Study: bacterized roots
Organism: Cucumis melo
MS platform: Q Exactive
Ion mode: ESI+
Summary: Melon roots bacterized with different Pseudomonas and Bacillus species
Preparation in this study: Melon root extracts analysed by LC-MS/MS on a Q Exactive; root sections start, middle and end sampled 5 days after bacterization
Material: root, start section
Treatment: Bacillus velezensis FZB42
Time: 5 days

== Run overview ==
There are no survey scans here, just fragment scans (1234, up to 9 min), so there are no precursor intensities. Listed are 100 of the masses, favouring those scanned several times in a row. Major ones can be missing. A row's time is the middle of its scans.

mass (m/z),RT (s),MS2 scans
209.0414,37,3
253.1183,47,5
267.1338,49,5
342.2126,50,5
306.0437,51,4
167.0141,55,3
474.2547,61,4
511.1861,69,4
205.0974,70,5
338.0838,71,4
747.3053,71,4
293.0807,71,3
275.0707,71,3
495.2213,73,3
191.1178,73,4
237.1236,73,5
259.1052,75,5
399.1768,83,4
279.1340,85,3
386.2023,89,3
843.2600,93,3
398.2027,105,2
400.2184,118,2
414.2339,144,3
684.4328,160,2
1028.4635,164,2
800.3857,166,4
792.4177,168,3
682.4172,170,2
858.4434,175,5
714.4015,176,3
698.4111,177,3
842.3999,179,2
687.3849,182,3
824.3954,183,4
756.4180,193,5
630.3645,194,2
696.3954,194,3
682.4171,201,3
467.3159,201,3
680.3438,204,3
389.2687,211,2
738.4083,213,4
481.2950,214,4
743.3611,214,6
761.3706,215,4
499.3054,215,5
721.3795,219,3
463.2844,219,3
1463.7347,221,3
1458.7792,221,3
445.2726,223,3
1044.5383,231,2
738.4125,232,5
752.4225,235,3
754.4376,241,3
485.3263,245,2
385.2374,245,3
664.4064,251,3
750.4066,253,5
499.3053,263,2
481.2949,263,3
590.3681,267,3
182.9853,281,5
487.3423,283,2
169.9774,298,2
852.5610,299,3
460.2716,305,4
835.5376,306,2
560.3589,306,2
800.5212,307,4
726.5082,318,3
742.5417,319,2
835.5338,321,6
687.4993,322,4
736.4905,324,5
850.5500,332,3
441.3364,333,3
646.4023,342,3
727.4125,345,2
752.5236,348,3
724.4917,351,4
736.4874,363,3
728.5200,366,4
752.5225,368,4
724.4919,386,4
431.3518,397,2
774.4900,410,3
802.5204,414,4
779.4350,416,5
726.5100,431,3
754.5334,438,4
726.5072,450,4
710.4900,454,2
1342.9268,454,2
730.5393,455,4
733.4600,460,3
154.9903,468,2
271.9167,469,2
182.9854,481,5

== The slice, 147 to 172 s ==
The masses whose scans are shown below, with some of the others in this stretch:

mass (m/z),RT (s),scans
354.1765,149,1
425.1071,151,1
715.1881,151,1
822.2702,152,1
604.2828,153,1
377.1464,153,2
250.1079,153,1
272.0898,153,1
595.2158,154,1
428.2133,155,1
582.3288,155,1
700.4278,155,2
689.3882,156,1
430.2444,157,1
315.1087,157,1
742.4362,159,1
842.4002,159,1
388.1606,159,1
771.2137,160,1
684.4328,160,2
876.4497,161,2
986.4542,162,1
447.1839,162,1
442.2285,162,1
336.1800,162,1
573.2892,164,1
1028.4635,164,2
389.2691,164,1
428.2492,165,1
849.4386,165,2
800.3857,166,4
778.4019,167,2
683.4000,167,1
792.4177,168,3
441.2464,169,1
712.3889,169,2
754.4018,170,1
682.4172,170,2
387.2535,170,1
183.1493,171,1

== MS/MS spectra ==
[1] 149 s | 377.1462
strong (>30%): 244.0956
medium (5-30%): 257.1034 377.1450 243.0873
[M+H]+ of C17H20N4O6; best candidate, uncertain: Riboflavin, Cc1cc2nc3c(=O)[nH]c(=O)nc-3n(CC(O)C(O)C(O)CO)c2cc1C. Class: Pteridines and derivatives. This scan alone may not settle the call.
Candidates for C17H20N4O6 [M+H]+, with the chance of each:
  0.70 Riboflavin, Cc1cc2nc3c(=O)[nH]c(=O)nc-3n(CC(O)C(O)C(O)CO)c2cc1C
  0.30 not listed
Peaks:
  244.0956 = C12H12N4O2+•
  257.1034 = C13H13N4O2+ (loss of C4H8O4)
  377.1450 = precursor

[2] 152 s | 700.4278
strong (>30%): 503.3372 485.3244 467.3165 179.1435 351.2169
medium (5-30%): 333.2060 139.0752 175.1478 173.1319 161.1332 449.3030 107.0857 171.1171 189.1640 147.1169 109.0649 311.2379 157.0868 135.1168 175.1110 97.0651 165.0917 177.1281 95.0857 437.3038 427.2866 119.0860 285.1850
Ion C36H62NO12+, likely [M+NH4]+ of C36H58O12; structure open.
Peaks:
  95.0857 = C7H11+
  97.0651 = C6H9O+
  107.0857 = C8H11+
  109.0649 = C7H9O+
  119.0860 = C9H11+
  135.1168 = C10H15+
  139.0752 = C8H11O2+
  147.1169 = C11H15+
  157.0868 = C8H13O3+
  161.1332 = C12H17+
  165.0917 = C10H13O2+
  171.1171 = C13H15+
  173.1319 = C13H17+
  175.1110 = C12H15O+
  175.1478 = C13H19+
  177.1281 = C12H17O+
  179.1435 = C12H19O+
  189.1640 = C14H21+
  285.1850 = C19H25O2+
  311.2379 = C22H31O+
  333.2060 = C20H29O4+
  351.2169 = C20H31O5+
  503.3372 = C30H47O6+ (loss of C6H15NO6)

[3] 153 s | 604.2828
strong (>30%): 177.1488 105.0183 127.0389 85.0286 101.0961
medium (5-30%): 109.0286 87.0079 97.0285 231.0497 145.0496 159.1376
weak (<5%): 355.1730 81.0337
Ion formula probably C24H46NO16+.
Peaks:
  81.0337 = C5H5O+
  85.0286 = C4H5O2+
  87.0079 = C3H3O3+
  97.0285 = C5H5O2+
  101.0961 = C6H13O+
  105.0183 = C3H5O4+
  109.0286 = C6H5O2+
  127.0389 = C6H7O3+
  145.0496 = C6H9O4+
  159.1376 = C9H19O2+
  177.1488 = C9H21O3+
  231.0497 = C9H11O7+

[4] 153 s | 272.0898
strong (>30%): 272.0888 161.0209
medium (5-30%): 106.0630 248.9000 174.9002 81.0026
Ion formula probably C13H15NNaO4+.
Peaks:
  106.0630 = C5H9NNa+ (loss of C8H6O4)
  161.0209 = C7H6NaO3+ (loss of C6H9NO)
  272.0888 = precursor

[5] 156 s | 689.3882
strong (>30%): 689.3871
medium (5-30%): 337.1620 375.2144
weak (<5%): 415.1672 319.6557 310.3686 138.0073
Ion formula probably C36H58NaO11+.
Peaks:
  337.1620 = C16H26NaO6+
  375.2144 = C20H32NaO5+
  689.3871 = precursor

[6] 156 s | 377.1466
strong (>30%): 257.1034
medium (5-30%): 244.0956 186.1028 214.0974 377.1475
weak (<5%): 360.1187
Likely Riboflavin, Cc1cc2nc3c(=O)[nH]c(=O)nc-3n(CC(O)C(O)C(O)CO)c2cc1C (C17H20N4O6, [M+H]+).
Candidates for C17H20N4O6 [M+H]+, with the chance of each:
  0.81 Riboflavin, Cc1cc2nc3c(=O)[nH]c(=O)nc-3n(CC(O)C(O)C(O)CO)c2cc1C
  0.19 not listed
Peaks:
  186.1028 = C11H12N3+ (loss of C6H9NO6)
  214.0974 = C12H12N3O+ (loss of C5H9NO5)
  244.0956 = C12H12N4O2+•
  257.1034 = C13H13N4O2+ (piece *Cn1c2nc(=O)[nH]c(=O)c-2nc2cc(C)c(C)cc21)
  360.1187 = C17H18N3O6+ (loss of NH3)
  377.1475 = precursor

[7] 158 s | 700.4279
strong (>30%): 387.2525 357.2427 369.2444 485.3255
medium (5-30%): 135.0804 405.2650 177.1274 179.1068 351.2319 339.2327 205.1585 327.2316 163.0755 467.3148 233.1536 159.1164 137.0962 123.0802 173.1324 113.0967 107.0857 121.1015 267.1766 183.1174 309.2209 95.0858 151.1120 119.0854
Ion formula probably C36H62NO12+. This scan alone may not settle the call.
Peaks:
  95.0858 = C7H11+
  107.0857 = C8H11+
  113.0967 = C7H13O+
  119.0854 = C9H11+
  123.0802 = C8H11O+
  135.0804 = C9H11O+
  137.0962 = C9H13O+
  151.1120 = C10H15O+
  159.1164 = C12H15+
  163.0755 = C10H11O2+
  173.1324 = C13H17+
  177.1274 = C12H17O+
  179.1068 = C11H15O2+
  183.1174 = C14H15+
  205.1585 = C14H21O+
  233.1536 = C15H21O2+
  309.2209 = C22H29O+
  327.2316 = C22H31O2+
  339.2327 = C23H31O2+
  351.2319 = C24H31O2+
  357.2427 = C23H33O3+
  369.2444 = C27H31N+•
  387.2525 = C24H35O4+
  405.2650 = C24H37O5+

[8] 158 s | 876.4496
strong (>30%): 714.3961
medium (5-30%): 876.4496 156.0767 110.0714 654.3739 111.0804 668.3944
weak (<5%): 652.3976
Neutral losses: C6H10O5 to 714.3961. Fragments with one fitting formula: 156.0767 C6H10N3O2+, 111.0804 C7H11O+, 110.0714 C5H8N3+.

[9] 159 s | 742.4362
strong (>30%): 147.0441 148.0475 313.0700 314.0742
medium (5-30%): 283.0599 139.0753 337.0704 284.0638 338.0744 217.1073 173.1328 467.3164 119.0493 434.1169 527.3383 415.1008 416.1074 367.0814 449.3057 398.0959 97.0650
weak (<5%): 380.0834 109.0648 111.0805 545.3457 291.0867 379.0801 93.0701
Fragments with one fitting formula: 173.1328 C13H17+, 97.0650 C6H9O+.

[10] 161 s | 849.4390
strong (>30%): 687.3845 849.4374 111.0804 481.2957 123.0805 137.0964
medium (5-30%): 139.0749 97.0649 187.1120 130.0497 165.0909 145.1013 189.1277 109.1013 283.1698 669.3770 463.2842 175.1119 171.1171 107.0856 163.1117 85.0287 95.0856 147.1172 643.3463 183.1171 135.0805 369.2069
Neutral losses: C6H10O5 to 687.3845. Fragments with one fitting formula: 171.1171 C13H15+, 163.1117 C11H15O+, 147.1172 C11H15+, 145.1013 C11H13+, 137.0964 C9H13O+, 135.0805 C9H11O+, 130.0497 C5H8NO3+, 123.0805 C8H11O+, 111.0804 C7H11O+, 109.1013 C8H13+, 107.0856 C8H11+, 97.0649 C6H9O+, 95.0856 C7H11+, 85.0287 C4H5O2+.

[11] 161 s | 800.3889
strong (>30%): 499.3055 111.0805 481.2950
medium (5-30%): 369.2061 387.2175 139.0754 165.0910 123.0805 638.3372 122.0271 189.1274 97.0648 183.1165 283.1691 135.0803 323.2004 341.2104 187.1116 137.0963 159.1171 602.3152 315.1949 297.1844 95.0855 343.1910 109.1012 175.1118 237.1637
Ion C39H62NO14S+, likely [M+H]+ of C39H61NO14S; structure open. Class: Steroids and steroid derivatives.
Candidates for C39H61NO14S [M+H]+, with the chance of each:
  0.14 CC1(C)C(=O)C(OC2OC(CO)C(O)C(O)C2O)CC2C1=CCC1C2(C)C(=O)CC2(C)C(C(C)(O)C(=O)CC(SCC(N)C(=O)O)C(C)(C)O)C(O)CC12C (in silico)
  0.86 not listed
Peaks:
  95.0855 = C7H11+
  97.0648 = C6H9O+
  109.1012 = C8H13+
  111.0805 = C7H11O+
  122.0271 = C3H8NO2S+
  123.0805 = C8H11O+
  135.0803 = C9H11O+
  137.0963 = C9H13O+
  139.0754 = C8H11O2+
  159.1171 = C12H15+
  165.0910 = C10H13O2+
  175.1118 = C12H15O+
  183.1165 = C14H15+
  187.1116 = C13H15O+
  189.1274 = C13H17O+
  237.1637 = C18H21+
  283.1691 = C19H23O2+
  297.1844 = C20H25O2+
  315.1949 = C20H27O3+
  323.2004 = C22H27O2+
  341.2104 = C22H29O3+
  343.1910 = C21H27O4+
  369.2061 = C23H29O4+
  387.2175 = C23H31O5+
  481.2950 = C30H41O5+
  499.3055 = C30H43O6+

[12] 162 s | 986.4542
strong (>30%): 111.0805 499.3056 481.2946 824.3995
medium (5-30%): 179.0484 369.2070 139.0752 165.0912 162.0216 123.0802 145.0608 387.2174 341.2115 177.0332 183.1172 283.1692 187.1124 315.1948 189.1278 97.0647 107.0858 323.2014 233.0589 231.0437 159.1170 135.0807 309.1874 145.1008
Neutral losses: C6H10O5 to 824.3995. Fragments with one fitting formula: 159.1170 C12H15+, 145.1008 C11H13+, 145.0608 C5H9N2O3+, 135.0807 C9H11O+, 111.0805 C7H11O+, 107.0858 C8H11+, 97.0647 C6H9O+.

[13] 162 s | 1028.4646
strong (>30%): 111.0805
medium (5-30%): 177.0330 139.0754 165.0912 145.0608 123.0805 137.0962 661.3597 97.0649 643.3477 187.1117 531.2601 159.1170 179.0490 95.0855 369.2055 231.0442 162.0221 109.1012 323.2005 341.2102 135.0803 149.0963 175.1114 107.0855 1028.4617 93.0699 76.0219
Ion formula probably C48H74N3O19S+. This scan alone may not settle the call.
Peaks:
  76.0219 = C2H6NS+
  93.0699 = C7H9+
  95.0855 = C7H11+
  97.0649 = C6H9O+
  107.0855 = C8H11+
  109.1012 = C8H13+
  111.0805 = C7H11O+
  123.0805 = C8H11O+
  135.0803 = C9H11O+
  137.0962 = C9H13O+
  139.0754 = C8H11O2+
  145.0608 = C5H9N2O3+
  149.0963 = C10H13O+
  159.1170 = C12H15+
  162.0221 = C5H8NO3S+
  165.0912 = C10H13O2+
  175.1114 = C12H15O+
  187.1117 = C13H15O+
  1028.4617 = precursor

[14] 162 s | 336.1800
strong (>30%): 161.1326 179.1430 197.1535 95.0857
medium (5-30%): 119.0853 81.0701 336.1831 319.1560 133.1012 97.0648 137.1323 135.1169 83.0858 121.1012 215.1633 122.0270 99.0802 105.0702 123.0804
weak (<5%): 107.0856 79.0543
Neutral losses: C8H13NO5 to 133.1012. Ranked ion formulas (unconfirmed): C18H26NO5+ 0.84. If right, neutral C18H22O5, [M+NH4]+. If C18H26NO5+: fragment formulas: 215.1633 C12H23O3+, 197.1535 C12H21O2+, 179.1430 C12H19O+, 161.1326 C12H17+, 137.1323 C10H17+, 135.1169 C10H15+, 133.1012 C10H13+, 123.0804 C8H11O+, 119.0853 C9H11+, 107.0856 C8H11+, 105.0702 C8H9+, 99.0802 C6H11O+, 97.0648 C6H9O+, 95.0857 C7H11+, 83.0858 C6H11+, 81.0701 C6H9+, 79.0543 C6H7+.

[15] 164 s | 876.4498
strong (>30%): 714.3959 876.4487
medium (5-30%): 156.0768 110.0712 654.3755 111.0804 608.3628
Neutral losses: C6H10O5 to 714.3959. Fragments with one fitting formula: 156.0768 C6H10N3O2+, 111.0804 C7H11O+, 110.0712 C5H8N3+.

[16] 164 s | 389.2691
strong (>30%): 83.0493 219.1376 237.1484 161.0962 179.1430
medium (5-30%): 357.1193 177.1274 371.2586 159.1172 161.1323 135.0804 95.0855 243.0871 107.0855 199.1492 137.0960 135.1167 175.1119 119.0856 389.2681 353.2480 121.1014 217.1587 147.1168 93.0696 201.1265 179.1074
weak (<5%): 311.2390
The ion is C24H37O4+.
Peaks:
  83.0493 = C5H7O+
  93.0696 = C7H9+
  95.0855 = C7H11+
  107.0855 = C8H11+
  119.0856 = C9H11+
  135.0804 = C9H11O+
  135.1167 = C10H15+
  137.0960 = C9H13O+
  147.1168 = C11H15+
  159.1172 = C12H15+
  161.0962 = C11H13O+
  161.1323 = C12H17+
  175.1119 = C12H15O+
  177.1274 = C12H17O+
  179.1074 = C11H15O2+
  179.1430 = C12H19O+
  201.1265 = C14H17O+ (loss of C10H20O3)
  217.1587 = C15H21O+ (loss of C9H16O3)
  219.1376 = C14H19O2+ (loss of C10H18O2)
  237.1484 = C14H21O3+ (loss of C10H16O)
  353.2480 = C24H33O2+ (loss of 2 H2O)
  371.2586 = C24H35O3+ (loss of H2O)
  389.2681 = precursor

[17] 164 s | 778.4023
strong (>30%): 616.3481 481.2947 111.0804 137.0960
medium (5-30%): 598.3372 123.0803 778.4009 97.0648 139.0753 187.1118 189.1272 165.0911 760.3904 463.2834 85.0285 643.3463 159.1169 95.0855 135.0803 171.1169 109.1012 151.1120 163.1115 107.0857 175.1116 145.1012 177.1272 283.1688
Ion formula probably C40H60NO14+.
Peaks:
  85.0285 = C4H5O2+
  95.0855 = C7H11+
  97.0648 = C6H9O+
  107.0857 = C8H11+
  109.1012 = C8H13+
  111.0804 = C7H11O+
  123.0803 = C8H11O+
  135.0803 = C9H11O+
  137.0960 = C9H13O+
  139.0753 = C8H11O2+
  145.1012 = C11H13+
  151.1120 = C10H15O+
  159.1169 = C12H15+
  163.1115 = C11H15O+
  165.0911 = C10H13O2+
  171.1169 = C13H15+
  175.1116 = C12H15O+
  177.1272 = C12H17O+
  187.1118 = C13H15O+
  189.1272 = C13H17O+
  283.1688 = C19H23O2+
  463.2834 = C30H39O4+
  481.2947 = C30H41O5+
  598.3372 = C34H48NO8+ (loss of C6H12O6)
  616.3481 = C34H50NO9+ (loss of C6H10O5)
  643.3463 = C36H51O10+ (loss of C4H9NO4)
  760.3904 = C40H58NO13+ (loss of H2O)
  778.4009 = precursor

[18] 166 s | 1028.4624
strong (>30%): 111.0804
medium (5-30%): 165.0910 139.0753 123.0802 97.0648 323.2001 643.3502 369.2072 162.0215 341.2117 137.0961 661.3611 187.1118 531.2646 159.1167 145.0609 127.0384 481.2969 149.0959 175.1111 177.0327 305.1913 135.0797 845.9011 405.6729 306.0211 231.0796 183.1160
Ion formula probably C48H74N3O19S+. This scan alone may not settle the call.
Peaks:
  97.0648 = C6H9O+
  111.0804 = C7H11O+
  123.0802 = C8H11O+
  127.0384 = C6H7O3+
  135.0797 = C9H11O+
  137.0961 = C9H13O+
  139.0753 = C8H11O2+
  145.0609 = C5H9N2O3+
  149.0959 = C10H13O+
  159.1167 = C12H15+
  162.0215 = C5H8NO3S+
  165.0910 = C10H13O2+
  175.1111 = C12H15O+
  183.1160 = C14H15+
  187.1118 = C13H15O+
  305.1913 = C22H25O+
  369.2072 = C23H29O4+

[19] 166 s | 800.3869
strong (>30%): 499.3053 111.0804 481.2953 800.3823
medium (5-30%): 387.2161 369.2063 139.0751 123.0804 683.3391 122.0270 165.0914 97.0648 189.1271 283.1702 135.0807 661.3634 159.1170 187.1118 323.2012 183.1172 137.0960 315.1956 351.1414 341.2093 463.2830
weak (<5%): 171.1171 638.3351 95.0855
Ion C39H62NO14S+, likely [M+H]+ of C39H61NO14S; structure open. Class: Steroids and steroid derivatives.
Candidates for C39H61NO14S [M+H]+, with the chance of each:
  0.14 CC1(C)C(=O)C(OC2OC(CO)C(O)C(O)C2O)CC2C1=CCC1C2(C)C(=O)CC2(C)C(C(C)(O)C(=O)CC(SCC(N)C(=O)O)C(C)(C)O)C(O)CC12C (in silico)
  0.86 not listed
Peaks:
  95.0855 = C7H11+
  97.0648 = C6H9O+
  111.0804 = C7H11O+
  122.0270 = C3H8NO2S+
  123.0804 = C8H11O+
  135.0807 = C9H11O+
  137.0960 = C9H13O+
  139.0751 = C8H11O2+
  159.1170 = C12H15+
  165.0914 = C10H13O2+
  171.1171 = C13H15+
  183.1172 = C14H15+
  187.1118 = C13H15O+
  189.1271 = C13H17O+
  283.1702 = C19H23O2+
  315.1956 = C20H27O3+
  323.2012 = C22H27O2+
  351.1414 = C22H23O2S+
  369.2063 = C23H29O4+
  387.2161 = C23H31O5+
  463.2830 = C30H39O4+
  481.2953 = C30H41O5+
  499.3053 = C30H43O6+
  638.3351 = C33H52NO9S+ (loss of C6H10O5)
  661.3634 = C33H57O11S+ (loss of C6H5NO3)
  800.3823 = precursor

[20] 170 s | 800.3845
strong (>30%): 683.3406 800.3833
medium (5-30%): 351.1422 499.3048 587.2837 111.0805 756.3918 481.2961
Ion formula probably C40H59NNaO14+. This ion alone may not settle the call.
Peaks:
  111.0805 = C7H11O+
  351.1422 = C16H24NaO7+
  481.2961 = C30H41O5+
  756.3918 = C39H59NNaO12+ (loss of CO2)
  800.3833 = precursor

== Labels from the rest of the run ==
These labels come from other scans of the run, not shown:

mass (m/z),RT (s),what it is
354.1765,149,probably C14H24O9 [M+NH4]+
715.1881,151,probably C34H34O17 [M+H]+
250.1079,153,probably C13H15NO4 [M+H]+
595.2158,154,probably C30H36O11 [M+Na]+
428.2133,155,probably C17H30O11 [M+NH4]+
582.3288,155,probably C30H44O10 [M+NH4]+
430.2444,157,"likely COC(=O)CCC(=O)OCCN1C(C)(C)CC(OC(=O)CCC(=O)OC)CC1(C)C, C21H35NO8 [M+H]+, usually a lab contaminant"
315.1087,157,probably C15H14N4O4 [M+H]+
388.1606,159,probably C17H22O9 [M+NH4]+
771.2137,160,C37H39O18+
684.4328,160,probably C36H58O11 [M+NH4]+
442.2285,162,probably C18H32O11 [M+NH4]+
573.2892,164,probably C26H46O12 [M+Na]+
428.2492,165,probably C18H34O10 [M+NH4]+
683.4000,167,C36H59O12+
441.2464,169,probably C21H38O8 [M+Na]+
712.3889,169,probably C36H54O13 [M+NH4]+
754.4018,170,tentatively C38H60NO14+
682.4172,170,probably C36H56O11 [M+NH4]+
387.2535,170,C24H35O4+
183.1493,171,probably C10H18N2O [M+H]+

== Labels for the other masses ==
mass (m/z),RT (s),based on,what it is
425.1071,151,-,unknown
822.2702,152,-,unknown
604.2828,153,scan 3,tentatively C24H46NO16+
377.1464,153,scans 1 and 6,"likely Riboflavin, C17H20N4O6 [M+H]+"
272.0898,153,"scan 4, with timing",probably [M+Na]+ of the molecule that gives 250.1079 (C13H15NO4)
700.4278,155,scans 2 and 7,probably C36H58O12 [M+NH4]+
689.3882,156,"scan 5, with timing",probably [M+Na]+ of the molecule that gives 684.4328 (C36H58O11)
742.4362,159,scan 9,unknown
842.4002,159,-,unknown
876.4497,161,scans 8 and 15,unknown
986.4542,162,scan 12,unknown
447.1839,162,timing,probably [M+Na]+ of the molecule that gives 442.2285 (C18H32O11)
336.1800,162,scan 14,unknown
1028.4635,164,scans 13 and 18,tentatively C48H74N3O19S+
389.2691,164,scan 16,C24H37O4+
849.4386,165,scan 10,unknown
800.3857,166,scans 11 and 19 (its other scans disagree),probably C39H61NO14S [M+H]+
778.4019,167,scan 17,tentatively C40H60NO14+
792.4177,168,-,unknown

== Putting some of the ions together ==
- At 153 s, 2 masses probably come from one molecule, C13H15NO4: 250.1079 [M+H]+ and 272.0898 [M+Na]+.
- At 160 s, 2 masses probably come from one molecule, C36H58O11: 684.4328 [M+NH4]+ and 689.3882 [M+Na]+.
- At 162 s, 2 masses probably come from one molecule, C18H32O11: 442.2285 [M+NH4]+ and 447.1839 [M+Na]+.